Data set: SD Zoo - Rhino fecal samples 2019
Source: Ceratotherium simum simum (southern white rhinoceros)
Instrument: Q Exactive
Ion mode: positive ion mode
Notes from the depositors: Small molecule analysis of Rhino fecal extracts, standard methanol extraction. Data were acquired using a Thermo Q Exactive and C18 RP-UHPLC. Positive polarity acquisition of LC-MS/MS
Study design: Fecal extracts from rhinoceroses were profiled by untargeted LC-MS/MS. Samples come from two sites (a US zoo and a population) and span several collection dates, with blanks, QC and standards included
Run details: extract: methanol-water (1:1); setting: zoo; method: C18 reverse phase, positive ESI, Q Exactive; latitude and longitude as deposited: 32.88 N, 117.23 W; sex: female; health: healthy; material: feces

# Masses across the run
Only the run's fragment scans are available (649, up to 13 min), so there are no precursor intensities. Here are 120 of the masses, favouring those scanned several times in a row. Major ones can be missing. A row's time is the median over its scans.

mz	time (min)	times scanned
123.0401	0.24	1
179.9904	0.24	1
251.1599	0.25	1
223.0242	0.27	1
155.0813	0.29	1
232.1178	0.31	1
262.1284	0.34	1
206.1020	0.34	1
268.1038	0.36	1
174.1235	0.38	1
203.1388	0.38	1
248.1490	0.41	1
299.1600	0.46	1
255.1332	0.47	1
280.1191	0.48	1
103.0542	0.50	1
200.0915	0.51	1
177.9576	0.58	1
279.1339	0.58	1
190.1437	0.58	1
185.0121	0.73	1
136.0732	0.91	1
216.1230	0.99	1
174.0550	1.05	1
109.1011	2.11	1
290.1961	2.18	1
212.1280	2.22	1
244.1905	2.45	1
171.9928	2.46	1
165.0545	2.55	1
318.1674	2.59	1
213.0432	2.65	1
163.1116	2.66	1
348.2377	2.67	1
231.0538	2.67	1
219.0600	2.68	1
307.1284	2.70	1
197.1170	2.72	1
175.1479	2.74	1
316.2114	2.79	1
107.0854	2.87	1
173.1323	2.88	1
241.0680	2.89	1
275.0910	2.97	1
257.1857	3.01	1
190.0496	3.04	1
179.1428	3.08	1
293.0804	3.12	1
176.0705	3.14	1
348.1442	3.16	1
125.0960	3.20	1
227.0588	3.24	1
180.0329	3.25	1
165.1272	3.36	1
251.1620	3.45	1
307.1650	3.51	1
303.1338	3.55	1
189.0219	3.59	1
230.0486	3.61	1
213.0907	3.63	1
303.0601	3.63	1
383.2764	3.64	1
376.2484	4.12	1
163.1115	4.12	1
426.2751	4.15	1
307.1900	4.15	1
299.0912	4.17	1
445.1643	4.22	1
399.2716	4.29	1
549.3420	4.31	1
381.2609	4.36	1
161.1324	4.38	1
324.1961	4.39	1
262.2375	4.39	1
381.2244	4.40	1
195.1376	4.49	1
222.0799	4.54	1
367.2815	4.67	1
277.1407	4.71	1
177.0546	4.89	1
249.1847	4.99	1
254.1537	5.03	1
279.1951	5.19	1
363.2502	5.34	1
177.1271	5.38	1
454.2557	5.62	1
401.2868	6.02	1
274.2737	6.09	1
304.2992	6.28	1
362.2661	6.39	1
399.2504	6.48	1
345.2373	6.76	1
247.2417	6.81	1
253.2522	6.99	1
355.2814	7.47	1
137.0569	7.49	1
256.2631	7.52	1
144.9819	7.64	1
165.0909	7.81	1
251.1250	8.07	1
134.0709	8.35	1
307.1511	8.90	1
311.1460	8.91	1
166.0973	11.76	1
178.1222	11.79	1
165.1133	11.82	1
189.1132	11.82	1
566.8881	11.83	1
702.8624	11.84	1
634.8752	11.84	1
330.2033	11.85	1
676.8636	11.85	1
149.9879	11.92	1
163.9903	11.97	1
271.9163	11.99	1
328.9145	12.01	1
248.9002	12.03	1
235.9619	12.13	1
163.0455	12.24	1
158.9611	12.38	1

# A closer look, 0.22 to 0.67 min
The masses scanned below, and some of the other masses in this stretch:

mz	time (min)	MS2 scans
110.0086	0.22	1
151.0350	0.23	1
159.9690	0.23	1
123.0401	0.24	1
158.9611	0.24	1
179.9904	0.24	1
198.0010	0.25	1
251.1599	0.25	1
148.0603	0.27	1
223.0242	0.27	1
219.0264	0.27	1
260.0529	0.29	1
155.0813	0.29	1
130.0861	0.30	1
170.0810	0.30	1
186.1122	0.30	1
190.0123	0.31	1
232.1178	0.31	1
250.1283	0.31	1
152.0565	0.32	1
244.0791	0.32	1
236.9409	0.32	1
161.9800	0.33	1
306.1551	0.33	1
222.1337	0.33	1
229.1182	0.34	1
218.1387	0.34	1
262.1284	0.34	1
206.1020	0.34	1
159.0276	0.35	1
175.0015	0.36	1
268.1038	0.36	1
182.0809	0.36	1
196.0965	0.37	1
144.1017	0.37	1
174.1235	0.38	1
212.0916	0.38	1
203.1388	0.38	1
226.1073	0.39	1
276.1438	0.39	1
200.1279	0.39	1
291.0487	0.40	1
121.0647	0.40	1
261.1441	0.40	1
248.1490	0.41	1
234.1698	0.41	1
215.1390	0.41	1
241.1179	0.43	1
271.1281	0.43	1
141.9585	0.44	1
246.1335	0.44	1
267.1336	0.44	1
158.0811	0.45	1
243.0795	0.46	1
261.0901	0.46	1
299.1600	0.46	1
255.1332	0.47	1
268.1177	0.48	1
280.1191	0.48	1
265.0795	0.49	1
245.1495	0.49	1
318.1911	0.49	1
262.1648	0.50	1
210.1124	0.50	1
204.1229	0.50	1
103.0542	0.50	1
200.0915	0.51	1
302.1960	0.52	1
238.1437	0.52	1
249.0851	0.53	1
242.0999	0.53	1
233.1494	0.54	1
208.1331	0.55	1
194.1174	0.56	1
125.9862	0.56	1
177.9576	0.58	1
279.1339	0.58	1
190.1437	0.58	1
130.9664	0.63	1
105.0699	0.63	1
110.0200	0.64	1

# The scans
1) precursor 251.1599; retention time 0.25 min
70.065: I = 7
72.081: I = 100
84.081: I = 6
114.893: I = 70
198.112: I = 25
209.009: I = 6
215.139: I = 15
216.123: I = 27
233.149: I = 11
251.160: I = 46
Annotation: C10H23N2O5+; most likely C10H22N2O5 as [M+H]+. No structure assigned. Confidence 0.99. Likely class: Organooxygen compounds.
Chance of each structure for C10H22N2O5 [M+H]+:
8% NCCCCNCC(=O)C(O)C(O)C(O)CO (in silico)
5% NCCCCNCC1(O)OCC(O)C(O)C1O (in silico)
4% NCCCCNCC1(O)OC(CO)C(O)C1O (in silico)
83% other
Peaks:
251.160 C10H23N2O5+ (precursor)
233.149 C10H21N2O4+ (H2O lost)
216.123 C10H18NO4+ (H2O + NH3 lost)
215.139 C10H19N2O3+ (2 H2O lost)
198.112 C10H16NO3+ (2 H2O + NH3 lost)
84.081 C5H10N+ (C5H13NO5 lost)
72.081 C4H10N+ (C6H13NO5 lost)
70.065 C4H8N+ (C6H15NO5 lost)

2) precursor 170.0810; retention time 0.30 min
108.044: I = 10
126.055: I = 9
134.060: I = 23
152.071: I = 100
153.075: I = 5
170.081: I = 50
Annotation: Ion formula C8H12NO3+; adduct and structure open. Confidence 1.00. Likely class: Pyridines and derivatives.
Peaks:
170.081 C8H12NO3+ (precursor)
152.071 C8H10NO2+ (H2O lost)
134.060 C8H8NO+ (2 H2O lost)
126.055 C6H8NO2+ (C2H4O lost)
108.044 C6H6NO+ (C2H6O2 lost)

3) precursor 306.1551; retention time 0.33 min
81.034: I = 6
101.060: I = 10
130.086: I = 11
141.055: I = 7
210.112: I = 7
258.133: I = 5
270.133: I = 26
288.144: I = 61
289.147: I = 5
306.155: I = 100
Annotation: Ion formula C13H24NO7+; adduct and structure open. Confidence 0.98.
Peaks:
306.155 C13H24NO7+ (precursor)
288.144 C13H22NO6+ (H2O lost)
270.133 C13H20NO5+ (2 H2O lost)
258.133 C12H20NO5+ (CH4O2 lost)
210.112 C11H16NO3+
141.055 C7H9O3+ (C6H15NO4 lost)
130.086 C6H12NO2+ (C7H12O5 lost)
101.060 C5H9O2+
81.034 C5H5O+

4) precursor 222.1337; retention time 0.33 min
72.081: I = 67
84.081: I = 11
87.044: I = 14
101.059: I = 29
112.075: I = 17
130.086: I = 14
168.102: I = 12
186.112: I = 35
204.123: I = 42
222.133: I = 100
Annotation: C9H20NO5+; most likely C9H19NO5 as [M+H]+. No structure assigned. Confidence 0.97.
Chance of each structure for C9H19NO5 [M+H]+:
17% O=C(O)CCCCNCC(O)C(O)CO (in silico)
6% O=C(O)CCCCNC(CO)(CO)CO
3% OCCC(CCO)=NC(CO)(CO)CO
74% other
Peaks:
222.133 C9H20NO5+ (precursor)
204.123 C9H18NO4+ (H2O lost)
186.112 C9H16NO3+ (2 H2O lost)
168.102 C9H14NO2+ (3 H2O lost)
130.086 C6H12NO2+ (C3H8O3 lost)
112.075 C6H10NO+
101.059 C5H9O2+ (C4H11NO3 lost)
87.044 C4H7O2+ (C5H13NO3 lost)
84.081 C5H10N+ (C4H10O5 lost)
72.081 C4H10N+ (C5H10O5 lost)

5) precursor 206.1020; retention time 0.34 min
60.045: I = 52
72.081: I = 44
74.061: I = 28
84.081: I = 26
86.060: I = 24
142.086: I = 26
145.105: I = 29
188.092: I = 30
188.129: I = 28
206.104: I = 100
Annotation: C8H16NO5+; most likely C8H15NO5 as [M+H]+. No structure assigned. Confidence 0.93. Likely class: Carboxylic acids and derivatives.
Peaks:
206.104 C8H16NO5+ (precursor)
188.092 C8H14NO4+ (H2O lost)
142.086 C7H12NO2+ (CH2O2 + H2O lost)
86.060 C4H8NO+ (C4H8O4 lost)
84.081 C5H10N+ (C3H6O5 lost)
74.061 C3H8NO+ (C5H8O4 lost)
72.081 C4H10N+ (C4H6O5 lost)
60.045 C2H6NO+ (C6H10O4 lost)

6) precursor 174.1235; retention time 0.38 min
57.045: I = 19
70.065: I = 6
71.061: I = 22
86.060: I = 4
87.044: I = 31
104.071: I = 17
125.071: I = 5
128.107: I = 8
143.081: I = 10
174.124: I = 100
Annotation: C7H16N3O2+; most likely C7H15N3O2 as [M+H]+. No structure assigned. Confidence 0.92. Likely class: Carboxylic acids and derivatives.
Chance of each structure for C7H15N3O2 [M+H]+:
21% CN=C(NC)NCCCC(=O)O (in silico)
79% other
Peaks:
174.124 C7H16N3O2+ (precursor)
143.081 C6H11N2O2+ (CH5N lost)
125.071 C6H9N2O+
104.071 C4H10NO2+ (C3H6N2 lost)
87.044 C4H7O2+ (C3H9N3 lost)
86.060 C4H8NO+ (C3H8N2O lost)
71.061 C3H7N2+ (C4H9NO2 lost)
70.065 C4H8N+ (C3H8N2O2 lost)
57.045 C2H5N2+ (C5H11NO2 lost)

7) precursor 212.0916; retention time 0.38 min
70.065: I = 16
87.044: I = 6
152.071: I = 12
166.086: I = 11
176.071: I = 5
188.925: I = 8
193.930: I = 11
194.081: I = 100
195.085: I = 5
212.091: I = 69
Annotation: Ion formula C10H14NO4+; adduct and structure open. Confidence 1.00.
Peaks:
212.091 C10H14NO4+ (precursor)
194.081 C10H12NO3+ (H2O lost)
176.071 C10H10NO2+ (2 H2O lost)
166.086 C9H12NO2+ (CH2O2 lost)
152.071 C8H10NO2+ (C2H4O2 lost)
87.044 C4H7O2+ (C6H7NO2 lost)
70.065 C4H8N+ (C6H6O4 lost)

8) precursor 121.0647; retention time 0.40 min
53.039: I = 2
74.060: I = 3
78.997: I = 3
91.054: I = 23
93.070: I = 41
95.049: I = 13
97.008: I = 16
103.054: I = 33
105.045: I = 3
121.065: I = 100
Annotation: Ion formula C8H9O+; adduct and structure open. Confidence 1.00.
Peaks:
121.065 C8H9O+ (precursor)
103.054 C8H7+ (H2O lost)
95.049 C6H7O+ (C2H2 lost)
93.070 C7H9+ (CO lost)
91.054 C7H7+ (CH2O lost)
53.039 C4H5+ (C4H4O lost)

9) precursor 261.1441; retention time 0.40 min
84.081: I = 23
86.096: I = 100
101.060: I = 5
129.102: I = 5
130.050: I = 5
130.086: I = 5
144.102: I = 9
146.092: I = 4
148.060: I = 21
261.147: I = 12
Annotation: C11H21N2O5+; most likely C11H20N2O5 as [M+H]+. No structure assigned. Confidence 0.97. Likely class: Carboxylic acids and derivatives.
Chance of each structure for C11H20N2O5 [M+H]+:
11% Leu-Glu, CC(C)CC(N)C(=O)NC(CCC(=O)O)C(=O)O
5% Isoleucylglutamate, CCC(C)C(N)C(=O)NC(CCC(=O)O)C(=O)O
84% other
Peaks:
261.147 C11H21N2O5+ (precursor)
148.060 C5H10NO4+ (C6H11NO lost)
144.102 C7H14NO2+ (C4H7NO3 lost)
130.086 C6H12NO2+ (C5H9NO3 lost)
130.050 C5H8NO3+ (C6H13NO2 lost)
129.102 C6H13N2O+ (C5H8O4 lost)
101.060 C5H9O2+ (C6H12N2O3 lost)
86.096 C5H12N+ (C6H9NO5 lost)
84.081 C5H10N+ (C6H11NO5 lost)

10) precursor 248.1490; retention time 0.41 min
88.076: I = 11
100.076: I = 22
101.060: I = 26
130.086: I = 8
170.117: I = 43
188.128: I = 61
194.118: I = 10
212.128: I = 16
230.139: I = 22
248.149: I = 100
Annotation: C11H22NO5+; most likely C11H21NO5 as [M+H]+. No structure assigned. Confidence 0.99.
Peaks:
248.149 C11H22NO5+ (precursor)
230.139 C11H20NO4+ (H2O lost)
212.128 C11H18NO3+ (2 H2O lost)
194.118 C11H16NO2+ (3 H2O lost)
188.128 C9H18NO3+ (C2H4O2 lost)
170.117 C9H16NO2+ (C2H6O3 lost)
130.086 C6H12NO2+ (C5H10O3 lost)
101.060 C5H9O2+ (C6H13NO3 lost)
100.076 C5H10NO+ (C6H12O4 lost)
88.076 C4H10NO+ (C7H12O4 lost)

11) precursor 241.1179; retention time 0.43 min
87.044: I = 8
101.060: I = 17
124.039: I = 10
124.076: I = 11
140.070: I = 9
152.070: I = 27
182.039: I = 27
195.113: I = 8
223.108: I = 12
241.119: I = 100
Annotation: Ion formula C11H17N2O4+; adduct and structure open. Confidence 0.91.
Peaks:
241.119 C11H17N2O4+ (precursor)
223.108 C11H15N2O3+ (H2O lost)
195.113 C10H15N2O2+ (CH2O2 lost)
152.070 C8H10NO2+ (C3H7NO2 lost)
140.070 C7H10NO2+ (C4H7NO2 lost)
124.076 C7H10NO+ (C4H7NO3 lost)
124.039 C6H6NO2+ (C5H11NO2 lost)
101.060 C5H9O2+ (C6H8N2O2 lost)
87.044 C4H7O2+ (C7H10N2O2 lost)

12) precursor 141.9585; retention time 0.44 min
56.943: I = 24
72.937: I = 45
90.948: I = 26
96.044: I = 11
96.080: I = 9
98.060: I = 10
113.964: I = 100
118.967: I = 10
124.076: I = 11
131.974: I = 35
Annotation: Probably not a sample metabolite as such: iron adduct ion, FeC3H4NO2+. Confidence 0.97.

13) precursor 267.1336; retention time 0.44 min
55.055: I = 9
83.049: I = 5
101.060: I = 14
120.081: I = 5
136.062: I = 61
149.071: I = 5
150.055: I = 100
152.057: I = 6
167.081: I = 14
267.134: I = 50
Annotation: Ion formula C13H19N2O4+; adduct and structure open. Another ion of the same compound would help confirm this. Confidence 0.98.
Peaks:
267.134 C13H19N2O4+ (precursor)
167.081 C8H11N2O2+ (C5H8O2 lost)
150.055 C8H8NO2+ (C5H11NO2 lost)
149.071 C8H9N2O+ (C5H10O3 lost)
120.081 C8H10N+ (C5H9NO4 lost)
101.060 C5H9O2+ (C8H10N2O2 lost)
83.049 C5H7O+ (C8H12N2O3 lost)
55.055 C4H7+

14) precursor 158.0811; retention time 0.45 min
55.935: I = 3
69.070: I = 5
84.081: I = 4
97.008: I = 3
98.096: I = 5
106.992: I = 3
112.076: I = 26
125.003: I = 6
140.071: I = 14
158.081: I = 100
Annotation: C7H12NO3+; most likely C7H11NO3 as [M+H]+. No structure assigned. Confidence 0.82.
Peaks:
158.081 C7H12NO3+ (precursor)
140.071 C7H10NO2+ (H2O lost)
112.076 C6H10NO+ (CH2O2 lost)
84.081 C5H10N+ (C2H2O3 lost)
69.070 C5H9+ (C2H3NO3 lost)

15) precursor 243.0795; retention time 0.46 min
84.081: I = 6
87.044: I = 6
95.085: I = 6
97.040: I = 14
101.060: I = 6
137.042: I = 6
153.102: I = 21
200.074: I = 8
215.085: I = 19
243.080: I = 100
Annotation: Ion formula probably C10H15N2O3S+. Confidence 0.55.
Peaks:
243.080 C10H15N2O3S+ (precursor)
215.085 C9H15N2O2S+ (CO lost)
200.074 C9H14NO2S+ (HNCO lost)
153.102 C8H13N2O+ (C2H2O2S lost)
137.042 C8H9S+ (C2H6N2O3 lost)
101.060 C5H9O2+ (C5H6N2OS lost)
97.040 C4H5N2O+ (C6H10O2S lost)
95.085 C7H11+ (C3H4N2O3S lost)
87.044 C4H7O2+ (C6H8N2OS lost)
84.081 C5H10N+ (C5H5NO3S lost)

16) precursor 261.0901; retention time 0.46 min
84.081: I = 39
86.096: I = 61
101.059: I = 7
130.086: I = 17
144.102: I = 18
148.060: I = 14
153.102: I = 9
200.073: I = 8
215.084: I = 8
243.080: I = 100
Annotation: C10H17N2O4S+; most likely C10H16N2O4S as [M+H]+. No structure assigned. Confidence 0.96. Likely class: Biotin and derivatives.
Chance of each structure for C10H16N2O4S [M+H]+:
50% Biotin sulfoxide, O=C(O)CCCCC1C2NC(=O)NC2C[S+]1[O-]
4% O=C(O)CCCCC1SC(O)C2NC(=O)NC12
3% O=C(O)CCCCC1SCC2(O)NC(=O)NC12
3% O=C(O)CSCC(=O)NC1CCCCNC1=O
40% other
Peaks:
243.080 C10H15N2O3S+ (H2O lost)
215.084 C9H15N2O2S+ (CH2O2 lost)
200.073 C9H14NO2S+ (CH3NO2 lost)
153.102 C8H13N2O+ (C2H4O3S lost)
148.060 C5H10NO4+ (C5H7NS lost)
144.102 C7H14NO2+ (C3H3NO2S lost)
130.086 C6H12NO2+ (C4H5NO2S lost)
101.059 C5H9O2+ (C5H8N2O2S lost)
86.096 C5H12N+ (C5H5NO4S lost)
84.081 C5H10N+ (C5H7NO4S lost)

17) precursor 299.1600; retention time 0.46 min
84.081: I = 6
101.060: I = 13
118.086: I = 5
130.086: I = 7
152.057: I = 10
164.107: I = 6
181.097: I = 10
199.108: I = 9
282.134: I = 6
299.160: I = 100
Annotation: Ion formula probably C14H23N2O5+. This scan alone may not settle the call. Confidence 0.89.
Peaks:
299.160 C14H23N2O5+ (precursor)
282.134 C14H20NO5+ (NH3 lost)
199.108 C9H15N2O3+ (C5H8O2 lost)
181.097 C9H13N2O2+ (C5H10O3 lost)
164.107 C10H14NO+ (C4H9NO4 lost)
130.086 C6H12NO2+ (C8H11NO3 lost)
118.086 C5H12NO2+ (C9H11NO3 lost)
101.060 C5H9O2+ (C9H14N2O3 lost)
84.081 C5H10N+

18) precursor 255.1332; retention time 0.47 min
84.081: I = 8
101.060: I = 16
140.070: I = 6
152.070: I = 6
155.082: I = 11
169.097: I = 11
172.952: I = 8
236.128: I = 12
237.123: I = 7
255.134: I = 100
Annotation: Ion formula C12H19N2O4+; adduct and structure open. This scan alone may not settle the call. Confidence 0.92.
Peaks:
255.134 C12H19N2O4+ (precursor)
237.123 C12H17N2O3+ (H2O lost)
169.097 C8H13N2O2+ (C4H6O2 lost)
155.082 C7H11N2O2+ (C5H8O2 lost)
140.070 C7H10NO2+ (C5H9NO2 lost)
101.060 C5H9O2+ (C7H10N2O2 lost)
84.081 C5H10N+ (C7H9NO4 lost)

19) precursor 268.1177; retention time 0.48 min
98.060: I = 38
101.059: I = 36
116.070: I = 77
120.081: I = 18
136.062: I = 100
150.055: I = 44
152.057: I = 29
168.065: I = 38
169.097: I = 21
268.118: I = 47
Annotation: C13H18NO5+; most likely C13H17NO5 as [M+H]+. No structure assigned. Confidence 0.75.
Peaks:
268.118 C13H18NO5+ (precursor)
168.065 C8H10NO3+ (C5H8O2 lost)
150.055 C8H8NO2+ (C5H10O3 lost)
120.081 C8H10N+ (C5H8O5 lost)
116.070 C5H10NO2+ (C8H8O3 lost)
101.059 C5H9O2+ (C8H9NO3 lost)
98.060 C5H8NO+ (C8H10O4 lost)

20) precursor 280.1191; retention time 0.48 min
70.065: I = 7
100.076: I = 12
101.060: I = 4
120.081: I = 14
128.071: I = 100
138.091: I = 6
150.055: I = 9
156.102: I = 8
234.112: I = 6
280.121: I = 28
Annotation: C14H18NO5+; most likely C14H17NO5 as [M+H]+. No structure assigned. Confidence 0.86.
Peaks:
234.112 C13H16NO3+ (CH2O2 lost)
156.102 C8H14NO2+ (C6H4O3 lost)
150.055 C8H8NO2+ (C6H10O3 lost)
138.091 C8H12NO+ (C6H6O4 lost)
128.071 C6H10NO2+ (C8H8O3 lost)
120.081 C8H10N+ (C6H8O5 lost)
100.076 C5H10NO+ (C9H8O4 lost)
70.065 C4H8N+

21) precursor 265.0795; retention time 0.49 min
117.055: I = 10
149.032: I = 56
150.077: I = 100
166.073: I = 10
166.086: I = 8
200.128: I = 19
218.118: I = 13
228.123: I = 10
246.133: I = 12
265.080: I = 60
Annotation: Ion formula C10H14N2NaO5+; adduct and structure open.

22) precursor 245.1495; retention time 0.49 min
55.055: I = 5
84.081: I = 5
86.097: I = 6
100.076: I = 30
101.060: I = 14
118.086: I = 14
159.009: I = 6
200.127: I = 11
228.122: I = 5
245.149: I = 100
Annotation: Ion formula C11H21N2O4+; adduct and structure open. Confidence 1.00. Likely class: Carboxylic acids and derivatives.
Peaks:
245.149 C11H21N2O4+ (precursor)
228.122 C11H18NO4+ (NH3 lost)
200.127 C10H18NO3+ (CH3NO lost)
118.086 C5H12NO2+ (C6H9NO2 lost)
101.060 C5H9O2+ (C6H12N2O2 lost)
100.076 C5H10NO+ (C6H11NO3 lost)
86.097 C5H12N+ (C6H9NO4 lost)
84.081 C5H10N+ (C6H11NO4 lost)
55.055 C4H7+ (C7H14N2O4 lost)

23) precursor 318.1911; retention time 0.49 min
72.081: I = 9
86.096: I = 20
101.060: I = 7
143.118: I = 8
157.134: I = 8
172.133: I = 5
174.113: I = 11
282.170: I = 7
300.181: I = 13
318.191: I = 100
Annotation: Ion formula probably C15H28NO6+. Confidence 0.70.
Peaks:
318.191 C15H28NO6+ (precursor)
300.181 C15H26NO5+ (H2O lost)
282.170 C15H24NO4+ (2 H2O lost)
174.113 C8H16NO3+ (C7H12O3 lost)
172.133 C9H18NO2+ (C6H10O4 lost)
101.060 C5H9O2+
86.096 C5H12N+
72.081 C4H10N+

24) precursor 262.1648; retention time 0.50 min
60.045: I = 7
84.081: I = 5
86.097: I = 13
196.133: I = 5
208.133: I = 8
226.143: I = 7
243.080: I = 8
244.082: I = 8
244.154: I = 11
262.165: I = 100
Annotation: Ion formula probably C12H24NO5+. Confidence 0.74.
Chance of each structure for C12H23NO5 [M+H]+:
8% CC(O)CC(O)C1CCC2C(O)C(O)C(CO)N12
7% CC(O)CCC1CC(O)C2C(O)C(O)C(CO)N12
85% other
Peaks:
262.165 C12H24NO5+ (precursor)
244.154 C12H22NO4+ (H2O lost)
226.143 C12H20NO3+ (2 H2O lost)
208.133 C12H18NO2+ (3 H2O lost)
196.133 C11H18NO2+
86.097 C5H12N+ (C7H12O5 lost)
84.081 C5H10N+ (C7H14O5 lost)
60.045 C2H6NO+

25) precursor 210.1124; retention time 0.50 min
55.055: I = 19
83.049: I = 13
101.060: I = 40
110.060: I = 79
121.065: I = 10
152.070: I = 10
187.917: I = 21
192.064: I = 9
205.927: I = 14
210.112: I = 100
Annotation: C11H16NO3+; most likely C11H15NO3 as [M+H]+. No structure assigned. Confidence 0.73.
Peaks:
210.112 C11H16NO3+ (precursor)
152.070 C8H10NO2+ (C3H6O lost)
121.065 C8H9O+ (C3H7NO2 lost)
110.060 C6H8NO+ (C5H8O2 lost)
101.060 C5H9O2+ (C6H7NO lost)
83.049 C5H7O+ (C6H9NO2 lost)
55.055 C4H7+ (C7H9NO3 lost)

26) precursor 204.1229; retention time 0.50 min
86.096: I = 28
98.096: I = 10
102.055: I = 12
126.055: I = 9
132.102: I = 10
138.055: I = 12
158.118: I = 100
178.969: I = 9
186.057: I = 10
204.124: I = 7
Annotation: Ion formula C9H18NO4+; adduct and structure open. Confidence 1.00. Likely class: Carboxylic acids and derivatives.
Peaks:
204.124 C9H18NO4+ (precursor)
158.118 C8H16NO2+ (CH2O2 lost)
138.055 C7H8NO2+
132.102 C6H14NO2+ (C3H4O2 lost)
126.055 C6H8NO2+
102.055 C4H8NO2+ (C5H10O2 lost)
98.096 C6H12N+ (C3H6O4 lost)
86.096 C5H12N+ (C4H6O4 lost)

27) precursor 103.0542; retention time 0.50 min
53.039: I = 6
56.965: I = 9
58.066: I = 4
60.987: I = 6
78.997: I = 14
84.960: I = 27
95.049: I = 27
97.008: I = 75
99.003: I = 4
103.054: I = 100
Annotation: Ion formula C8H7+; adduct and structure open. Another ion of the same compound would help confirm this. Some main peaks are unassigned, so the spectrum may be mixed.

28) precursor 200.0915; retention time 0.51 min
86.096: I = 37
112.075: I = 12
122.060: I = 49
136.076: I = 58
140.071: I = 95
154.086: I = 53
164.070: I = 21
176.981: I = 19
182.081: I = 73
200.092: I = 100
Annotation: Ion formula C9H14NO4+; adduct and structure open. Confidence 1.00.
Peaks:
200.092 C9H14NO4+ (precursor)
182.081 C9H12NO3+ (H2O lost)
164.070 C9H10NO2+ (2 H2O lost)
154.086 C8H12NO2+ (CH2O2 lost)
140.071 C7H10NO2+ (C2H4O2 lost)
136.076 C8H10NO+ (CH2O2 + H2O lost)
122.060 C7H8NO+ (C2H6O3 lost)
112.075 C6H10NO+ (C3H4O3 lost)
86.096 C5H12N+ (C4H2O4 lost)

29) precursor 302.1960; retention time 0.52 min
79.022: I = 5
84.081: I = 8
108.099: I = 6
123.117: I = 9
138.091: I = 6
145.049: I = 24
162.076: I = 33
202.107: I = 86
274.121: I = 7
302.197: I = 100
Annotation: [M+H]+ of C15H27NO5, probably CC1(C)CC(O)CC(C)(C)N1CCOC(=O)CCC(=O)O. Confidence 0.72.
Chance of each structure for C15H27NO5 [M+H]+:
72% CC1(C)CC(O)CC(C)(C)N1CCOC(=O)CCC(=O)O
28% other
Peaks:
302.197 C15H28NO5+ (precursor)
202.107 C9H16NO4+ (C6H12O lost)
162.076 C6H12NO4+ (C9H16O lost)
145.049 C6H9O4+ (*CCOC(=O)CCC(=O)O)
138.091 C8H12NO+ (C7H16O4 lost)
123.117 C9H15+ (C6H13NO5 lost)
84.081 C5H10N+ tetrahydropyridinium (piperidine type)

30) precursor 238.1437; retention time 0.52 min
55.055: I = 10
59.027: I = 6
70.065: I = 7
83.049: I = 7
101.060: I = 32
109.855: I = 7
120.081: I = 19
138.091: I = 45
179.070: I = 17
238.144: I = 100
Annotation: C13H20NO3+; most likely C13H19NO3 as [M+H]+. No structure assigned. Confidence 0.71.
Chance of each structure for C13H19NO3 [M+H]+:
38% 7-Angelylretronecine, CC=C(C)C(=O)OC1CCN2CC=C(CO)C12
7% CC=C(C)C(=O)OCC1=CCN2CCC(O)C12
6% CC=C(C)C(=O)OCC1=CCN2CC(O)CC12
5% CC=C(C)C(=O)OC1CC2C(CO)=CCN2C1
44% other
Peaks:
238.144 C13H20NO3+ (precursor)
179.070 C10H11O3+ (C3H9N lost)
138.091 C8H12NO+ (C5H8O2 lost)
120.081 C8H10N+ (C5H10O3 lost)
101.060 C5H9O2+ (C8H11NO lost)
83.049 C5H7O+ (C8H13NO2 lost)
70.065 C4H8N+ (C9H12O3 lost)
55.055 C4H7+ (C9H13NO3 lost)

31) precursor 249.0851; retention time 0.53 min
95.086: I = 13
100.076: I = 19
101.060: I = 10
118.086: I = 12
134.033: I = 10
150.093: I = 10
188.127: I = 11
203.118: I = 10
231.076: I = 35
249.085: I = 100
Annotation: Ion formula probably C10H14N2NaO4+. Another ion of the same compound would help confirm this.

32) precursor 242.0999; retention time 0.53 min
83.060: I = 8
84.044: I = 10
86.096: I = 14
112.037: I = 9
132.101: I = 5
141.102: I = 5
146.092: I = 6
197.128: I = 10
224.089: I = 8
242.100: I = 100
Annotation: Tentatively pantothenic acid, CC(C)(CO)C(O)C(=O)NCCC(=O)O (C9H17NO5, [M+Na]+). Confidence 0.57.
Chance of each structure for C9H17NO5 [M+Na]+:
57% pantothenic acid, CC(C)(CO)C(O)C(=O)NCCC(=O)O
43% other
Peaks:
242.100 C9H17NNaO5+ (precursor)
224.089 C9H15NNaO4+ (H2O lost)
132.101 C6H14NO2+ (C3H3NaO3 lost)
112.037 C3H7NNaO2+ (C6H10O3 lost)
86.096 C5H12N+ (C4H5NaO5 lost)
84.044 C4H6NO+ (C5H11NaO4 lost)

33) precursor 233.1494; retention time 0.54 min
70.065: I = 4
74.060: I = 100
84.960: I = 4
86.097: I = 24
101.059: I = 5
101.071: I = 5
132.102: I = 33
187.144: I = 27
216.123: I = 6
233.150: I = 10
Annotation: C10H21N2O4+; most likely C10H20N2O4 as [M+H]+. No structure assigned. Confidence 0.96. Likely class: Carboxylic acids and derivatives.
Peaks:
233.150 C10H21N2O4+ (precursor)
216.123 C10H18NO4+ (NH3 lost)
187.144 C9H19N2O2+ (CH2O2 lost)
132.102 C6H14NO2+ (C4H7NO2 lost)
101.071 C4H9N2O+ (C6H12O3 lost)
101.059 C5H9O2+ (C5H12N2O2 lost)
86.097 C5H12N+ (C5H9NO4 lost)
74.060 C3H8NO+ (C7H13NO3 lost)

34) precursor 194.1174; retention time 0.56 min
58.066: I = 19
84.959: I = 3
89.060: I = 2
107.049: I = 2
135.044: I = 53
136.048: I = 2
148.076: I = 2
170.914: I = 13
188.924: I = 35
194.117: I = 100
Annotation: Tentatively (4-carboxyphenyl)methyl-trimethylazanium, C[N+](C)(C)Cc1ccc(C(=O)O)cc1 (C11H16NO2, [M]+). Confidence 0.67. Likely class: Benzene and substituted derivatives.
Chance of each structure for C11H16NO2 [M]+:
67% (4-carboxyphenyl)methyl-trimethylazanium, C[N+](C)(C)Cc1ccc(C(=O)O)cc1
3% (3-carboxyphenyl)methyl-trimethylazanium, C[N+](C)(C)Cc1cccc(C(=O)O)c1
30% other
Peaks:
194.117 C11H16NO2+ (precursor)
135.044 C8H7O2+ (C3H9N lost)
107.049 C7H7O+ (C4H9NO lost)
58.066 C3H8N+ (C8H8O2 lost)

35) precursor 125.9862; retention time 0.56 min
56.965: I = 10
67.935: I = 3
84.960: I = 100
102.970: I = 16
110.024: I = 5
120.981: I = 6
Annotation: Probably not a sample metabolite as such: calcium adduct ion, CaC3H4NO2+. Confidence 0.65.

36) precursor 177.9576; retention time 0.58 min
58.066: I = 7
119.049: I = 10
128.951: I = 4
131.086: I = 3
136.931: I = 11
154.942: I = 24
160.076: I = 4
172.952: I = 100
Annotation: Reads as inorganic or metal-containing ion. Confidence 0.80.

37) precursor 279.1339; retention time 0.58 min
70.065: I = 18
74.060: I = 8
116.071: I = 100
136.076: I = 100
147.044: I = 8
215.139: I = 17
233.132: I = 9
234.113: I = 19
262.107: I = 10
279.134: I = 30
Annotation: Tentative: tyrosyl-proline (C14H18N2O4, [M+H]+), NC(Cc1ccc(O)cc1)C(=O)N1CCCC1C(=O)O, or a close isomer. Belongs to Organic acids and derivatives > Carboxylic acids and derivatives.
Peaks:
279.134 C14H19N2O4+ (precursor)
262.107 C14H16NO4+ (NH3 lost)
234.113 C13H16NO3+ (CH3NO lost)
147.044 C9H7O2+ (C5H12N2O2 lost)
136.076 C8H10NO+ (C6H9NO3 lost)
116.071 C5H10NO2+ (C9H9NO2 lost)
70.065 C4H8N+

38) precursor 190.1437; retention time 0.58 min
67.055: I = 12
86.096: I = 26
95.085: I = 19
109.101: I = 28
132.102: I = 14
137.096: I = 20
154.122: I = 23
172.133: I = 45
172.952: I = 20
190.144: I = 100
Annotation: Ion formula C9H20NO3+; adduct and structure open. Confidence 1.00.
Peaks:
190.144 C9H20NO3+ (precursor)
172.133 C9H18NO2+ (H2O lost)
154.122 C9H16NO+ (2 H2O lost)
137.096 C9H13O+ (2 H2O + NH3 lost)
132.102 C6H14NO2+ (C3H6O lost)
109.101 C8H13+
95.085 C7H11+
86.096 C5H12N+ (C4H8O3 lost)
67.055 C5H7+

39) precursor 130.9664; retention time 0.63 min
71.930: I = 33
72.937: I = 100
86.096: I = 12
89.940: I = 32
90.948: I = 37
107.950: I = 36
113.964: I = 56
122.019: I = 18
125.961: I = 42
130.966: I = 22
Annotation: Reads as inorganic or metal-containing ion. Confidence 0.80.

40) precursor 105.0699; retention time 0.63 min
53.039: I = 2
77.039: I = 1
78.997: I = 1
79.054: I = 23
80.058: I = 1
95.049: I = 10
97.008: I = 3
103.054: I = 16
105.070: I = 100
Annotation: Ion formula C8H9+; adduct and structure open.

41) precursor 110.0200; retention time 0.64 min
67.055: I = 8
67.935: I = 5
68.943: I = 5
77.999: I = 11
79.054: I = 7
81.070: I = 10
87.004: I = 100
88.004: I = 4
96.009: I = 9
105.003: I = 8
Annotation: Reads as inorganic or metal-containing ion. This scan alone may not settle the call. Confidence 0.89.

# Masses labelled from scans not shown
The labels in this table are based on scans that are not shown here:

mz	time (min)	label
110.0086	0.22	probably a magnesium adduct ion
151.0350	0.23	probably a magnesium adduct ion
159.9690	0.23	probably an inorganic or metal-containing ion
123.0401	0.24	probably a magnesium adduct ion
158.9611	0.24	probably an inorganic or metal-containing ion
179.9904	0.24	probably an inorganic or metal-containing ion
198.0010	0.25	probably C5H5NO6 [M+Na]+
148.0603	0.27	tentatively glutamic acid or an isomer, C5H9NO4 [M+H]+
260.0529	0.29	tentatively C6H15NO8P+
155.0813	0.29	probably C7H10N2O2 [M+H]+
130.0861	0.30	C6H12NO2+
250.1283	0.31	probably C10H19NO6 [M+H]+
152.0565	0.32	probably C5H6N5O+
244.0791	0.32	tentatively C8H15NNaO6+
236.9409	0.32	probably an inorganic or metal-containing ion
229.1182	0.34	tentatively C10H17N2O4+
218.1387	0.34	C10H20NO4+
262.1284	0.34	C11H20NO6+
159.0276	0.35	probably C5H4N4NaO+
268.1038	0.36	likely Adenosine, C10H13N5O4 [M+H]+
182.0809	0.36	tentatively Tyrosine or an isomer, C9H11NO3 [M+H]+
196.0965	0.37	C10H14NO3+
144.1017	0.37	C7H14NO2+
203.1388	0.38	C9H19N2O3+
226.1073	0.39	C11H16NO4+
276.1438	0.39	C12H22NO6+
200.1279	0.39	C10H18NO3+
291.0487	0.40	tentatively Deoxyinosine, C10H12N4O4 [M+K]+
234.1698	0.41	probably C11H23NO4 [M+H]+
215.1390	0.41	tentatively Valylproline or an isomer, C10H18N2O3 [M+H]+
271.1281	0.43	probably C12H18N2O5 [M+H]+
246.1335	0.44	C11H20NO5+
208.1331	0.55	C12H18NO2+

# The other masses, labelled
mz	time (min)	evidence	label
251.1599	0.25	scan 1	probably C10H22N2O5 [M+H]+
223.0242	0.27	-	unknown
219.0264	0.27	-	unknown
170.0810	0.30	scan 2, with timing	probably [M+H-2H2O]+ of the molecule that gives 206.1020 (C8H15NO5)
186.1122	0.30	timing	probably [M+H-2H2O]+ of the molecule that gives 222.1337 (C9H19NO5)
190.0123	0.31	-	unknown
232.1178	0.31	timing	probably [M+H-H2O]+ of the molecule that gives 250.1283 (C10H19NO6)
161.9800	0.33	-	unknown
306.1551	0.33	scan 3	C13H24NO7+
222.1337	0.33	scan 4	probably C9H19NO5 [M+H]+
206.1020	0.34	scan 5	probably C8H15NO5 [M+H]+
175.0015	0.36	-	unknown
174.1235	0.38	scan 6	probably C7H15N3O2 [M+H]+
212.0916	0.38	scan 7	C10H14NO4+
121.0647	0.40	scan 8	C8H9O+
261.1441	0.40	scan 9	probably C11H20N2O5 [M+H]+
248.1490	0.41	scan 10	probably C11H21NO5 [M+H]+
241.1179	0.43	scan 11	C11H17N2O4+
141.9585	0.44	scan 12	probably an iron adduct ion
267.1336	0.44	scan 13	probably C13H19N2O4+
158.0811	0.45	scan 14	probably C7H11NO3 [M+H]+
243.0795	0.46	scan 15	tentatively C10H15N2O3S+
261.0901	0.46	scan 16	probably C10H16N2O4S [M+H]+
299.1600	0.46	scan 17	tentatively C14H23N2O5+
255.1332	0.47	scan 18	probably C12H19N2O4+
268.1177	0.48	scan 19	probably C13H17NO5 [M+H]+
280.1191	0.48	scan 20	probably C14H17NO5 [M+H]+
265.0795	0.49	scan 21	probably C10H14N2NaO5+
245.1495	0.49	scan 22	C11H21N2O4+
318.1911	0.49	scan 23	tentatively C15H28NO6+
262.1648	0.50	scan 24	tentatively C12H24NO5+
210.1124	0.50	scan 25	probably C11H15NO3 [M+H]+
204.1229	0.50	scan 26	C9H18NO4+
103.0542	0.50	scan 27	probably C8H7+ (the spectrum may be mixed)
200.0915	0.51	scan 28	C9H14NO4+
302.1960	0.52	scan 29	likely CC1(C)CC(O)CC(C)(C)N1CCOC(=O)CCC(=O)O, C15H27NO5 [M+H]+, usually a lab contaminant
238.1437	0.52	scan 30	probably C13H19NO3 [M+H]+
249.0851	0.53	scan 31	tentatively C10H14N2NaO4+
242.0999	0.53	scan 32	tentatively pantothenic acid, C9H17NO5 [M+Na]+
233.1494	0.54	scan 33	probably C10H20N2O4 [M+H]+
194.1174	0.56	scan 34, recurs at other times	tentatively (4-carboxyphenyl)methyl-trimethylazanium, C11H16NO2 [M]+, usually a lab contaminant (perhaps background, or a peak's tail)
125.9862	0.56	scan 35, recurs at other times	probably a calcium adduct ion (perhaps background, or a peak's tail)
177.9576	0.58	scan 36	probably an inorganic or metal-containing ion
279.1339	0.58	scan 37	tentatively tyrosyl-proline or an isomer, C14H18N2O4 [M+H]+
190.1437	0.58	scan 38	C9H20NO3+
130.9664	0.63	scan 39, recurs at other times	probably an inorganic or metal-containing ion (perhaps background, or a peak's tail)
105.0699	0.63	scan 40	probably C8H9+
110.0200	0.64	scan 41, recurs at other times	probably an inorganic or metal-containing ion (perhaps background, or a peak's tail)

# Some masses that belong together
- At 0.31 min, 2 masses probably come from one molecule, C10H19NO6: 250.1283 [M+H]+ and 232.1178 [M+H-H2O]+.
- At 0.33 min, 2 masses probably come from one molecule, C9H19NO5: 222.1337 [M+H]+ and 186.1122 [M+H-2H2O]+.
- At 0.34 min, 2 masses probably come from one molecule, C8H15NO5: 206.1020 [M+H]+ and 170.0810 [M+H-2H2O]+.